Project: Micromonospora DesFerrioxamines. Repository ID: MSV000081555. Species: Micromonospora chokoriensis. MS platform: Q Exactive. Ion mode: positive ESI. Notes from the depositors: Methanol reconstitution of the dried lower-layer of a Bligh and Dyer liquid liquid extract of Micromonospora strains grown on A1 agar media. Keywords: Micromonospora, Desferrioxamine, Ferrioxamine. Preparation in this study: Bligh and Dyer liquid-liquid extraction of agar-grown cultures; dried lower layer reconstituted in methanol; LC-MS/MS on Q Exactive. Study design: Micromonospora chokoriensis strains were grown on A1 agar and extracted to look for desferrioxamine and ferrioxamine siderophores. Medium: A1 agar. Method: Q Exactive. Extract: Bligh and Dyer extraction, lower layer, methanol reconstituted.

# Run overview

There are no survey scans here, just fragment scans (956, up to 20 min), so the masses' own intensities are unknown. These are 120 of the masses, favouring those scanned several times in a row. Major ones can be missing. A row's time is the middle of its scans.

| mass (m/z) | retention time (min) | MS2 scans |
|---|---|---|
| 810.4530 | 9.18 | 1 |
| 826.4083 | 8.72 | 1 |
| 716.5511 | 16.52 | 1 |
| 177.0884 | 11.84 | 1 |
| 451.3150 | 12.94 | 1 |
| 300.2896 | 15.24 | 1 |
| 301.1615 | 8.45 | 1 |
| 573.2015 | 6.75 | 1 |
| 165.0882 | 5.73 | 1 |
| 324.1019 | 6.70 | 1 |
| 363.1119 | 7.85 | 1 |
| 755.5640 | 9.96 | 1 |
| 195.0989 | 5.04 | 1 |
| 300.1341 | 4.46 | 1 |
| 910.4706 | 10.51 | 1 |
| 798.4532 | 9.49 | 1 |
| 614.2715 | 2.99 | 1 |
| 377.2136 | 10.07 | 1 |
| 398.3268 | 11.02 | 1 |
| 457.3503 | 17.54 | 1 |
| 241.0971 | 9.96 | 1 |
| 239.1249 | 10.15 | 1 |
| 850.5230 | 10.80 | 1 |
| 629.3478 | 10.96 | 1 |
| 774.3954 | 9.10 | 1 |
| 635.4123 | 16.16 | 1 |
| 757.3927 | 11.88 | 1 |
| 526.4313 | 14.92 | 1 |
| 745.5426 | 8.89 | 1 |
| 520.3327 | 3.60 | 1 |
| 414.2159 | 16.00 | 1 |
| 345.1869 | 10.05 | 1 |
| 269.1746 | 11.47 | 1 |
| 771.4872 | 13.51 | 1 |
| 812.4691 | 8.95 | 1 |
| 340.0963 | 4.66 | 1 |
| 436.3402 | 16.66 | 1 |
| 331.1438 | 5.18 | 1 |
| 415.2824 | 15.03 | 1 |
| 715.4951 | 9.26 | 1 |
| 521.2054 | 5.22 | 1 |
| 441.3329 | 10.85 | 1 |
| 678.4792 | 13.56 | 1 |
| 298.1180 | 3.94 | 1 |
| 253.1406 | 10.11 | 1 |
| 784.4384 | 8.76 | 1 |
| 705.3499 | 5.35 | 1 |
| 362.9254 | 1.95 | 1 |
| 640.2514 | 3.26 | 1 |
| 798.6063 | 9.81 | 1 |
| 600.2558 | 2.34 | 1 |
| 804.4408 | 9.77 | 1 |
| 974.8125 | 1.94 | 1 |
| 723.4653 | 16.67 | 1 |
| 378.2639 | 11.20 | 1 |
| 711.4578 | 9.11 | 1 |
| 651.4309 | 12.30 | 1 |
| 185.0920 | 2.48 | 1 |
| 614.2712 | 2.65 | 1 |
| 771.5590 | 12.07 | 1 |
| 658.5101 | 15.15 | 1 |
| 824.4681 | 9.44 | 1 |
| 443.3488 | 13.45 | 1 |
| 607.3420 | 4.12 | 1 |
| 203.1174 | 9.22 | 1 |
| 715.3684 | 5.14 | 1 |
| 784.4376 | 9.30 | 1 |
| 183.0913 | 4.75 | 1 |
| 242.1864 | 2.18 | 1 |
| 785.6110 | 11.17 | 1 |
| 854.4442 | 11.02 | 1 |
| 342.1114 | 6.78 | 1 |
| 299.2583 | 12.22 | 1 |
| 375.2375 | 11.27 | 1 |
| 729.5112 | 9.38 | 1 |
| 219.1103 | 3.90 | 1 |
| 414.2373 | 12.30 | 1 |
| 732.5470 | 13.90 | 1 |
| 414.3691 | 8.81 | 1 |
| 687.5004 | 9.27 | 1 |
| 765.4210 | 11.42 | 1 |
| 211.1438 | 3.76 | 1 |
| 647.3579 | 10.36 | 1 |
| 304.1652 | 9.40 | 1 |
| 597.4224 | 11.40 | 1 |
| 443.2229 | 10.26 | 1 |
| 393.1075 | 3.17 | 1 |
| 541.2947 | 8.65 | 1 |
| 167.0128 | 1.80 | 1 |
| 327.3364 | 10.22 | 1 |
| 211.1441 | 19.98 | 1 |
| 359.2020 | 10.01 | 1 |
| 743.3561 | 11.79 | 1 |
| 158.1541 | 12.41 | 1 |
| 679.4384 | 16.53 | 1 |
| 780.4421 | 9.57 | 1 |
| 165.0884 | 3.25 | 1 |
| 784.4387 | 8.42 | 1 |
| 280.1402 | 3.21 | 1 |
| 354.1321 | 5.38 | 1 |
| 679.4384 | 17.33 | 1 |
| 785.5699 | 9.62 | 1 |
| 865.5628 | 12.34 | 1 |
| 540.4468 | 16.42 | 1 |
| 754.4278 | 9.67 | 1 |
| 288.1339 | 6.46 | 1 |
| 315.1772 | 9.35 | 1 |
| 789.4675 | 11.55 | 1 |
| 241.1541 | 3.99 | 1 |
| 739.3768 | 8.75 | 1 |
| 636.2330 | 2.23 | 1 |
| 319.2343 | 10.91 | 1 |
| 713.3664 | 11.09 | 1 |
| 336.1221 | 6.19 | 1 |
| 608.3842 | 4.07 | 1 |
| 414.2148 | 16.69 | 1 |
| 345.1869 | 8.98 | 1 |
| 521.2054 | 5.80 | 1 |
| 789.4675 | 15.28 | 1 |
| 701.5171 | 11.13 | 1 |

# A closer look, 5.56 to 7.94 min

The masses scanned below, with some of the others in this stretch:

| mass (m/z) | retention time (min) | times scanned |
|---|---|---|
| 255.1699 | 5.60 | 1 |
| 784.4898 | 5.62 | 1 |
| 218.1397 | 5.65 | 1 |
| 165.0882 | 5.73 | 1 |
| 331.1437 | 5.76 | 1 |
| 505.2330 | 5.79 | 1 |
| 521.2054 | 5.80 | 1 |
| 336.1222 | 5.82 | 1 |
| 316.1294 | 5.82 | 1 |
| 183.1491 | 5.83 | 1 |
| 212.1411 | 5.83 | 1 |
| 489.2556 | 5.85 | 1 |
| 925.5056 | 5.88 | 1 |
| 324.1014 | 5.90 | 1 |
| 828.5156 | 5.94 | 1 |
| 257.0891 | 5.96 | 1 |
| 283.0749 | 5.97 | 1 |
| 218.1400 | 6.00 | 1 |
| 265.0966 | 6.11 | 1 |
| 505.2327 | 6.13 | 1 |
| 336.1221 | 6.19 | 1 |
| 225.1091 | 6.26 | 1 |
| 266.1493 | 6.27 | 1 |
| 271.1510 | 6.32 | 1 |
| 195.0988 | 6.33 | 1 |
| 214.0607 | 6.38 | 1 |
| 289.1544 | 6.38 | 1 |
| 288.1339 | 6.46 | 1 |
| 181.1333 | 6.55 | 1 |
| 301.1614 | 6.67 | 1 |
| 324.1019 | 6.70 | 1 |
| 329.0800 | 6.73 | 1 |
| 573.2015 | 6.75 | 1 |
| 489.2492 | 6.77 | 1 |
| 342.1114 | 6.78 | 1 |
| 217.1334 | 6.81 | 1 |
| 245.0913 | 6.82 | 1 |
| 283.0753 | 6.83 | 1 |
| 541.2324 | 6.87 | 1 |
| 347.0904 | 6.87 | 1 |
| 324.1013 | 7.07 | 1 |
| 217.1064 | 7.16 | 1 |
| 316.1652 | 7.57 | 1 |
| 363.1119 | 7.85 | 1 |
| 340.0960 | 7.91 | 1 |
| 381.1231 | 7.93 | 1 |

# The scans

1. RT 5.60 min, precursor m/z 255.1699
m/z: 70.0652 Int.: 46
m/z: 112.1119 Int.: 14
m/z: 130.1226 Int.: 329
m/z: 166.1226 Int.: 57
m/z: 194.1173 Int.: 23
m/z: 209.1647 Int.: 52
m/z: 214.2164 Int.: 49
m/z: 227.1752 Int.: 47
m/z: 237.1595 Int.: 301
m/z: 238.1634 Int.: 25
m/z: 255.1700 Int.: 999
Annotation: Ion C13H23N2O3+, likely [M+H]+ of C13H22N2O3; structure open. Confidence 0.77. Likely class: Carboxylic acids and derivatives.
Peak assignments:
m/z 255.1700 C13H23N2O3+ (precursor)
m/z 237.1595 C13H21N2O2+ loss of H2O
m/z 227.1752 C12H23N2O2+ loss of CO
m/z 209.1647 C12H21N2O+ loss of CH2O2
m/z 194.1173 C11H16NO2+ loss of C2H7NO
m/z 166.1226 C10H16NO+ loss of C3H7NO2
m/z 130.1226 C7H16NO+
m/z 112.1119 C7H14N+
m/z 70.0652 C4H8N+

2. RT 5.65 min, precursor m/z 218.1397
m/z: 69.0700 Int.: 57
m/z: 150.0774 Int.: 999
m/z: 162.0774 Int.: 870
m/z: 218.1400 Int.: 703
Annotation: Ion C11H16N5+, likely [M+H]+ of C11H15N5; structure open. Confidence 0.99.
Peak assignments:
m/z 218.1400 C11H16N5+ (precursor)
m/z 162.0774 C7H8N5+ loss of C4H8
m/z 150.0774 C6H8N5+ loss of C5H8
m/z 69.0700 C5H9+
Ranked candidates for C11H15N5 [M+H]+:
9-methyl-N-(3-methylbut-2-enyl)purin-6-amine, CC(C)=CCNc1ncnc2c1ncn2C (0.38)
CC(C)=CCNc1ncnc2c1cnn2C (0.17)
N-methyl-N-(3-methylbut-2-enyl)-7H-purin-6-amine, CC(C)=CCN(C)c1ncnc2nc[nH]c12 (0.04)
7-methyl-N-(3-methylbut-2-enyl)purin-6-amine, CC(C)=CCNc1ncnc2ncn(C)c12 (0.03)
not listed (0.38)

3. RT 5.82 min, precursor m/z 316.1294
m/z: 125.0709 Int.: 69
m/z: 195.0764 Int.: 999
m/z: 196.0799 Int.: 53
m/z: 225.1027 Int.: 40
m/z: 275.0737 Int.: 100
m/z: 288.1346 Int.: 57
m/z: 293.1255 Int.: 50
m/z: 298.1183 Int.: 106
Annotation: Ion C16H18N3O4+, likely [M+H]+ of C16H17N3O4; structure open. Confidence 0.95.
Peak assignments:
m/z 298.1183 C16H16N3O3+ loss of H2O
m/z 288.1346 C15H18N3O3+ loss of CO
m/z 225.1027 C14H13N2O+ loss of C2H5NO3
m/z 195.0764 C9H11N2O3+
m/z 125.0709 C6H9N2O+

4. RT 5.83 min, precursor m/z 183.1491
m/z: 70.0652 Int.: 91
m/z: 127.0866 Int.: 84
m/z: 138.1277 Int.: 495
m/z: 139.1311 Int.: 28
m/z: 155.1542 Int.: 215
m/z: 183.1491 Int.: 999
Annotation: Best ion formula, uncertain: C10H19N2O+. Confidence 0.81. Likely class: Carboxylic acids and derivatives.
Peak assignments:
m/z 183.1491 C10H19N2O+ (precursor)
m/z 155.1542 C9H19N2+ loss of CO
m/z 138.1277 C9H16N+ loss of CH3NO
m/z 127.0866 C6H11N2O+ loss of C4H8
m/z 70.0652 C4H8N+

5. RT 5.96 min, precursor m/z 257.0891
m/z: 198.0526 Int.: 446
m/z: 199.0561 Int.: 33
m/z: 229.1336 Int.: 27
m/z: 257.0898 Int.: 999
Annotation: Tentative formulas, best first: C12H12F3N2O+ 0.17.

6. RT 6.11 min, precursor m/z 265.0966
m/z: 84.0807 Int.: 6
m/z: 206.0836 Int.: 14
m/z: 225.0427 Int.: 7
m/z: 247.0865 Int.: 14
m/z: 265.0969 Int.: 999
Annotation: Ion C16H13N2O2+, likely [M+H]+ of C16H12N2O2; structure open. Confidence 0.77.
Peak assignments:
m/z 265.0969 C16H13N2O2+ (precursor)
m/z 247.0865 C16H11N2O+ loss of H2O
m/z 206.0836 C14H10N2+•
Ranked candidates for C16H12N2O2 [M+H]+:
Perlolyrine, OCc1ccc(-c2nccc3c2[nH]c2ccccc23)o1 (0.33)
OCc1ccc(-c2nccc3[nH]c4ccccc4c23)o1 (0.04)
not listed (0.63)

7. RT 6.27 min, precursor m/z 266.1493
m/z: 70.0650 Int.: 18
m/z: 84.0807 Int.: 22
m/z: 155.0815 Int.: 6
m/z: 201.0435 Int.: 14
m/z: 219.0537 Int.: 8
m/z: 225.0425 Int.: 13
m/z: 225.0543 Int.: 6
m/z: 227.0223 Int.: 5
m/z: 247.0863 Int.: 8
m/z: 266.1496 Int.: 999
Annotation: By mass alone: 155.0815 C7H11N2O2+, 84.0807 C5H10N+, 70.0650 C4H8N+. Often a marker: 84.0807 (lysine or pipecolate immonium), 70.0650 (proline immonium); isomers are possible.

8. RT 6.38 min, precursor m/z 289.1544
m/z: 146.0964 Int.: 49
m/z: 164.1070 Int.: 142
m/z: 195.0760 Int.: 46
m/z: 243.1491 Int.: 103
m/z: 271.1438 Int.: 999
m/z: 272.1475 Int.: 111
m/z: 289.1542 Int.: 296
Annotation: Ion C16H21N2O3+, likely [M+H]+ of C16H20N2O3; structure open. Confidence 0.96. Likely class: Carboxylic acids and derivatives.
Peak assignments:
m/z 289.1542 C16H21N2O3+ (precursor)
m/z 271.1438 C16H19N2O2+ loss of H2O
m/z 243.1491 C15H19N2O+ loss of CH2O2
m/z 195.0760 C9H11N2O3+ loss of C7H10
m/z 164.1070 C10H14NO+
m/z 146.0964 C10H12N+
Ranked candidates for C16H20N2O3 [M+H]+:
O=C1C(Cc2ccccc2)N(CCO)C(=O)C2CCCN12 (in silico) (0.17)
not listed (0.83)

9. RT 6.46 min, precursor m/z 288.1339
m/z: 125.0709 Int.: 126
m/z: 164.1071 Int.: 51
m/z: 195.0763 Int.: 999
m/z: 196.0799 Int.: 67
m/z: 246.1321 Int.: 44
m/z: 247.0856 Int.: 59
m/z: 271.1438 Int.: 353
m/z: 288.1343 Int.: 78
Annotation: The ion is C15H18N3O3+. Confidence 0.94.
Peak assignments:
m/z 288.1343 C15H18N3O3+ (precursor)
m/z 195.0763 C9H11N2O3+ loss of C6H7N
m/z 164.1071 C10H14NO+
m/z 125.0709 C6H9N2O+

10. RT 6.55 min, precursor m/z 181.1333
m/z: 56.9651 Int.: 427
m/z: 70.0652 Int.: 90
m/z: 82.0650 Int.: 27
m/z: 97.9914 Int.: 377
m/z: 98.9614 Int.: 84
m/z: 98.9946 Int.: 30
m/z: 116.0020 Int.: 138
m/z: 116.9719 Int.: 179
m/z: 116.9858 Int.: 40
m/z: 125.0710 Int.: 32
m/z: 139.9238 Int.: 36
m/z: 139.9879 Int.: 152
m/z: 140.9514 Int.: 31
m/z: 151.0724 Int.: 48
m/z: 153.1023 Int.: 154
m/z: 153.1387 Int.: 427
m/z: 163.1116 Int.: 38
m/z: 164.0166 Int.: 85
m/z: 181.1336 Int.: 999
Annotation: Best ion formula, uncertain: C10H17N2O+. The call may need more than this one scan.

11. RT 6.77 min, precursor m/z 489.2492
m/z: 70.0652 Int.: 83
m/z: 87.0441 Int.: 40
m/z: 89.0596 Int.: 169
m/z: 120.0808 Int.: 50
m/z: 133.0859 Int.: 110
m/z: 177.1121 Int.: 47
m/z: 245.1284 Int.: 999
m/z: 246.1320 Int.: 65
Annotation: The ion is C28H33N4O4+. Confidence 1.00. Likely class: Carboxylic acids and derivatives.
Peak assignments:
m/z 245.1284 C14H17N2O2+
m/z 120.0808 C8H10N+
m/z 87.0441 C4H7O2+
m/z 70.0652 C4H8N+

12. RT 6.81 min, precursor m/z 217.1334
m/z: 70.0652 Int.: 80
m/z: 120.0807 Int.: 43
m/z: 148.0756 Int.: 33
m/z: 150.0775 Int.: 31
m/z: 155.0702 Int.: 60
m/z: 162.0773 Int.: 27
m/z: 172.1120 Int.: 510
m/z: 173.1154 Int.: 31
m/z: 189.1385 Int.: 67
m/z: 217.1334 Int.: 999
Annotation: The ion is C13H17N2O+. Possibly formed in the source. Confidence 0.99.
Peak assignments:
m/z 217.1334 C13H17N2O+ (precursor)
m/z 189.1385 C12H17N2+ loss of CO
m/z 172.1120 C12H14N+ loss of CH3NO
m/z 148.0756 C9H10NO+ loss of C4H7N
m/z 120.0807 C8H10N+ loss of C5H7NO
m/z 70.0652 C4H8N+

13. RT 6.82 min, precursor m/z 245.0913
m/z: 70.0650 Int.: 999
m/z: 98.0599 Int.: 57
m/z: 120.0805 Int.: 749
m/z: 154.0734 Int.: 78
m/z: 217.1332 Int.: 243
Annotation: Best ion formula, uncertain: C13H13N2O3+. Confidence 0.73.
Peak assignments:
m/z 120.0805 C8H10N+
m/z 98.0599 C5H8NO+
m/z 70.0650 C4H8N+

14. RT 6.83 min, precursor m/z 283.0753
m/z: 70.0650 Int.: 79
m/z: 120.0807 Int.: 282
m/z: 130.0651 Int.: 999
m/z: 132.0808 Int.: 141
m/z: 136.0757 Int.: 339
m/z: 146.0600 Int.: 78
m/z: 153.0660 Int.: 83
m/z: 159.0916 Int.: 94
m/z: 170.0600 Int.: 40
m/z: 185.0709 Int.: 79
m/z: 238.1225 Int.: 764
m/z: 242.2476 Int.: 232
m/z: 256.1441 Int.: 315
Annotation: By mass alone: 159.0916 C10H11N2+, 153.0660 C7H9N2O2+, 136.0757 C8H10NO+, 132.0808 C9H10N+, 130.0651 C9H8N+, 120.0807 C8H10N+, 70.0650 C4H8N+. Often a marker: 136.0757 (tyrosine immonium), 130.0651 (indole methylene), 120.0807 (phenylalanine immonium); isomers are possible.

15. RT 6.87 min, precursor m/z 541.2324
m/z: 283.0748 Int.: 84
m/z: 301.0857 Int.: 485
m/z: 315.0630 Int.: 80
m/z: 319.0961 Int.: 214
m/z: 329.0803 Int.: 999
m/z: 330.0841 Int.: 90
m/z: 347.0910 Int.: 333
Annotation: Tentative formulas, best first: C32H33N2O6+ 0.41.

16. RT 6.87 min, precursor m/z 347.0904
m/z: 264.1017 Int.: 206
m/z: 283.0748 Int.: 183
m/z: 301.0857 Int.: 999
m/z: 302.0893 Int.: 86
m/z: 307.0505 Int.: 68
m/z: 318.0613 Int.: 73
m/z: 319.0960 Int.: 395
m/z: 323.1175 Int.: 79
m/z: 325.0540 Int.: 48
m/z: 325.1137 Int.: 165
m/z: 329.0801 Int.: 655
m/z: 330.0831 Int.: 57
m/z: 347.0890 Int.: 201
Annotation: Neutral losses: H2O to 329.0801, CO to 319.0960, CH2O2 to 301.0857, CH2O2 + H2O to 283.0748. Tentative formulas, best first: C21H15O5+ 0.57; C13H19N2O7S+ 0.32; C16H16ClN4O3+ 0.11. If C21H15O5+: assigned product ions: 329.0801 C21H13O4+, 319.0960 C20H15O4+, 301.0857 C20H13O3+, 283.0748 C20H11O2+.

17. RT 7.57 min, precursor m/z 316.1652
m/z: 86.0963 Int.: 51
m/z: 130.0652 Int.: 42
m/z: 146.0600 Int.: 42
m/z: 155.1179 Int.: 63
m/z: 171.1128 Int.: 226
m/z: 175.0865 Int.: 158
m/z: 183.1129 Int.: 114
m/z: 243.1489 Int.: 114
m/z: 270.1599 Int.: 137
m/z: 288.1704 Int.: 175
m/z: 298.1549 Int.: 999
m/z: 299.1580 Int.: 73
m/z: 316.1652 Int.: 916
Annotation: Level 2: C17H21N3O3 | [M+H]+ | CC(C)CC1NC(=O)C2CC3(O)c4ccccc4NC3N2C1=O Stereochemistry is not determined. Belongs to Organoheterocyclic compounds > Indoles and derivatives.
Peak assignments:
m/z 316.1652 C17H22N3O3+ (precursor)
m/z 298.1549 C17H20N3O2+ loss of H2O
m/z 288.1704 C16H22N3O2+ loss of CO
m/z 270.1599 C16H20N3O+ loss of CH2O2
m/z 243.1489 C15H19N2O+ loss of C2H3NO2
m/z 183.1129 C9H15N2O2+
m/z 175.0865 C10H11N2O+
m/z 171.1128 C8H15N2O2+
m/z 155.1179 C8H15N2O+
m/z 146.0600 C9H8NO+
m/z 130.0652 C9H8N+
m/z 86.0963 C5H12N+

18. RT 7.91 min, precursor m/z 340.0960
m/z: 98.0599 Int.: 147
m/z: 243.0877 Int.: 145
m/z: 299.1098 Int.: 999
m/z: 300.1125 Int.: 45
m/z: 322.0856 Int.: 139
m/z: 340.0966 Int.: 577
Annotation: Neutral losses: H2O to 322.0856. By mass alone: 98.0599 C5H8NO+.

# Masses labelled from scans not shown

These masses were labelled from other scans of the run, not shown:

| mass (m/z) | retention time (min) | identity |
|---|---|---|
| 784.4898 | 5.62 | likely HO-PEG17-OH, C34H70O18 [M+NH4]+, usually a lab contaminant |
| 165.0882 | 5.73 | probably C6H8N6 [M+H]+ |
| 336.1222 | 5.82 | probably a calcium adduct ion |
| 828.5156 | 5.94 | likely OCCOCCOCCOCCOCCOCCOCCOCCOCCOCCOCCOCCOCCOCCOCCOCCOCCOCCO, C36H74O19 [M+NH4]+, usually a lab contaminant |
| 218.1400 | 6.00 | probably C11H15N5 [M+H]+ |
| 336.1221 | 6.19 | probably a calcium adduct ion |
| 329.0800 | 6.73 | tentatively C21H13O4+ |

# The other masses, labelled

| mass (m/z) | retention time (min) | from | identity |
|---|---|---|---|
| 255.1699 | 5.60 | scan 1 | probably C13H22N2O3 [M+H]+ |
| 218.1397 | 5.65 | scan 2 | probably C11H15N5 [M+H]+ |
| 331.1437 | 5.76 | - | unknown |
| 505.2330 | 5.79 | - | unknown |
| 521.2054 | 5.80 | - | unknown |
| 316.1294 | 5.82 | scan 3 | probably C16H17N3O4 [M+H]+ |
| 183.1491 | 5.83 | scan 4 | tentatively C10H19N2O+ |
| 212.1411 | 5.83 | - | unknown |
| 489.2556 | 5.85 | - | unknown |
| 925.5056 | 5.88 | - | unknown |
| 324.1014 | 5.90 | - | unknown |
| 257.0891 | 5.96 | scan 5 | unknown |
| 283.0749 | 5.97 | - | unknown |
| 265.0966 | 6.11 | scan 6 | probably C16H12N2O2 [M+H]+ |
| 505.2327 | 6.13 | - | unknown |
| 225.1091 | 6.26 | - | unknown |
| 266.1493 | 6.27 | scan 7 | unknown |
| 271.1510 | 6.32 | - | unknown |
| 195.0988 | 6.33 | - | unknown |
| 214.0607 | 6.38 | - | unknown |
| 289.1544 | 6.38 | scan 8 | probably C16H20N2O3 [M+H]+ |
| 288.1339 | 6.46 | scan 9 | C15H18N3O3+ |
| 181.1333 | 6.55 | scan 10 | tentatively C10H17N2O+ |
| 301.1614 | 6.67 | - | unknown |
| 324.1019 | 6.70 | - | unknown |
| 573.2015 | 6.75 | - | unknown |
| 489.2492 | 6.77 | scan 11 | C28H33N4O4+ |
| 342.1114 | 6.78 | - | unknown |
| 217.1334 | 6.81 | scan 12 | C13H17N2O+ |
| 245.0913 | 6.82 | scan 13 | tentatively C13H13N2O3+ |
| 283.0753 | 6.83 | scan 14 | unknown |
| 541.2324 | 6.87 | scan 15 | unknown |
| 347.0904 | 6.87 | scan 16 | unknown |
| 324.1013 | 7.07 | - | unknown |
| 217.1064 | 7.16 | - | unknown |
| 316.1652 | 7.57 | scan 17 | putatively CC(C)CC1NC(=O)C2CC3(O)c4ccccc4NC3N2C1=O or an isomer, C17H21N3O3 [M+H]+ |
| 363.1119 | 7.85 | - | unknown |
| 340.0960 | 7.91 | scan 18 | unknown |
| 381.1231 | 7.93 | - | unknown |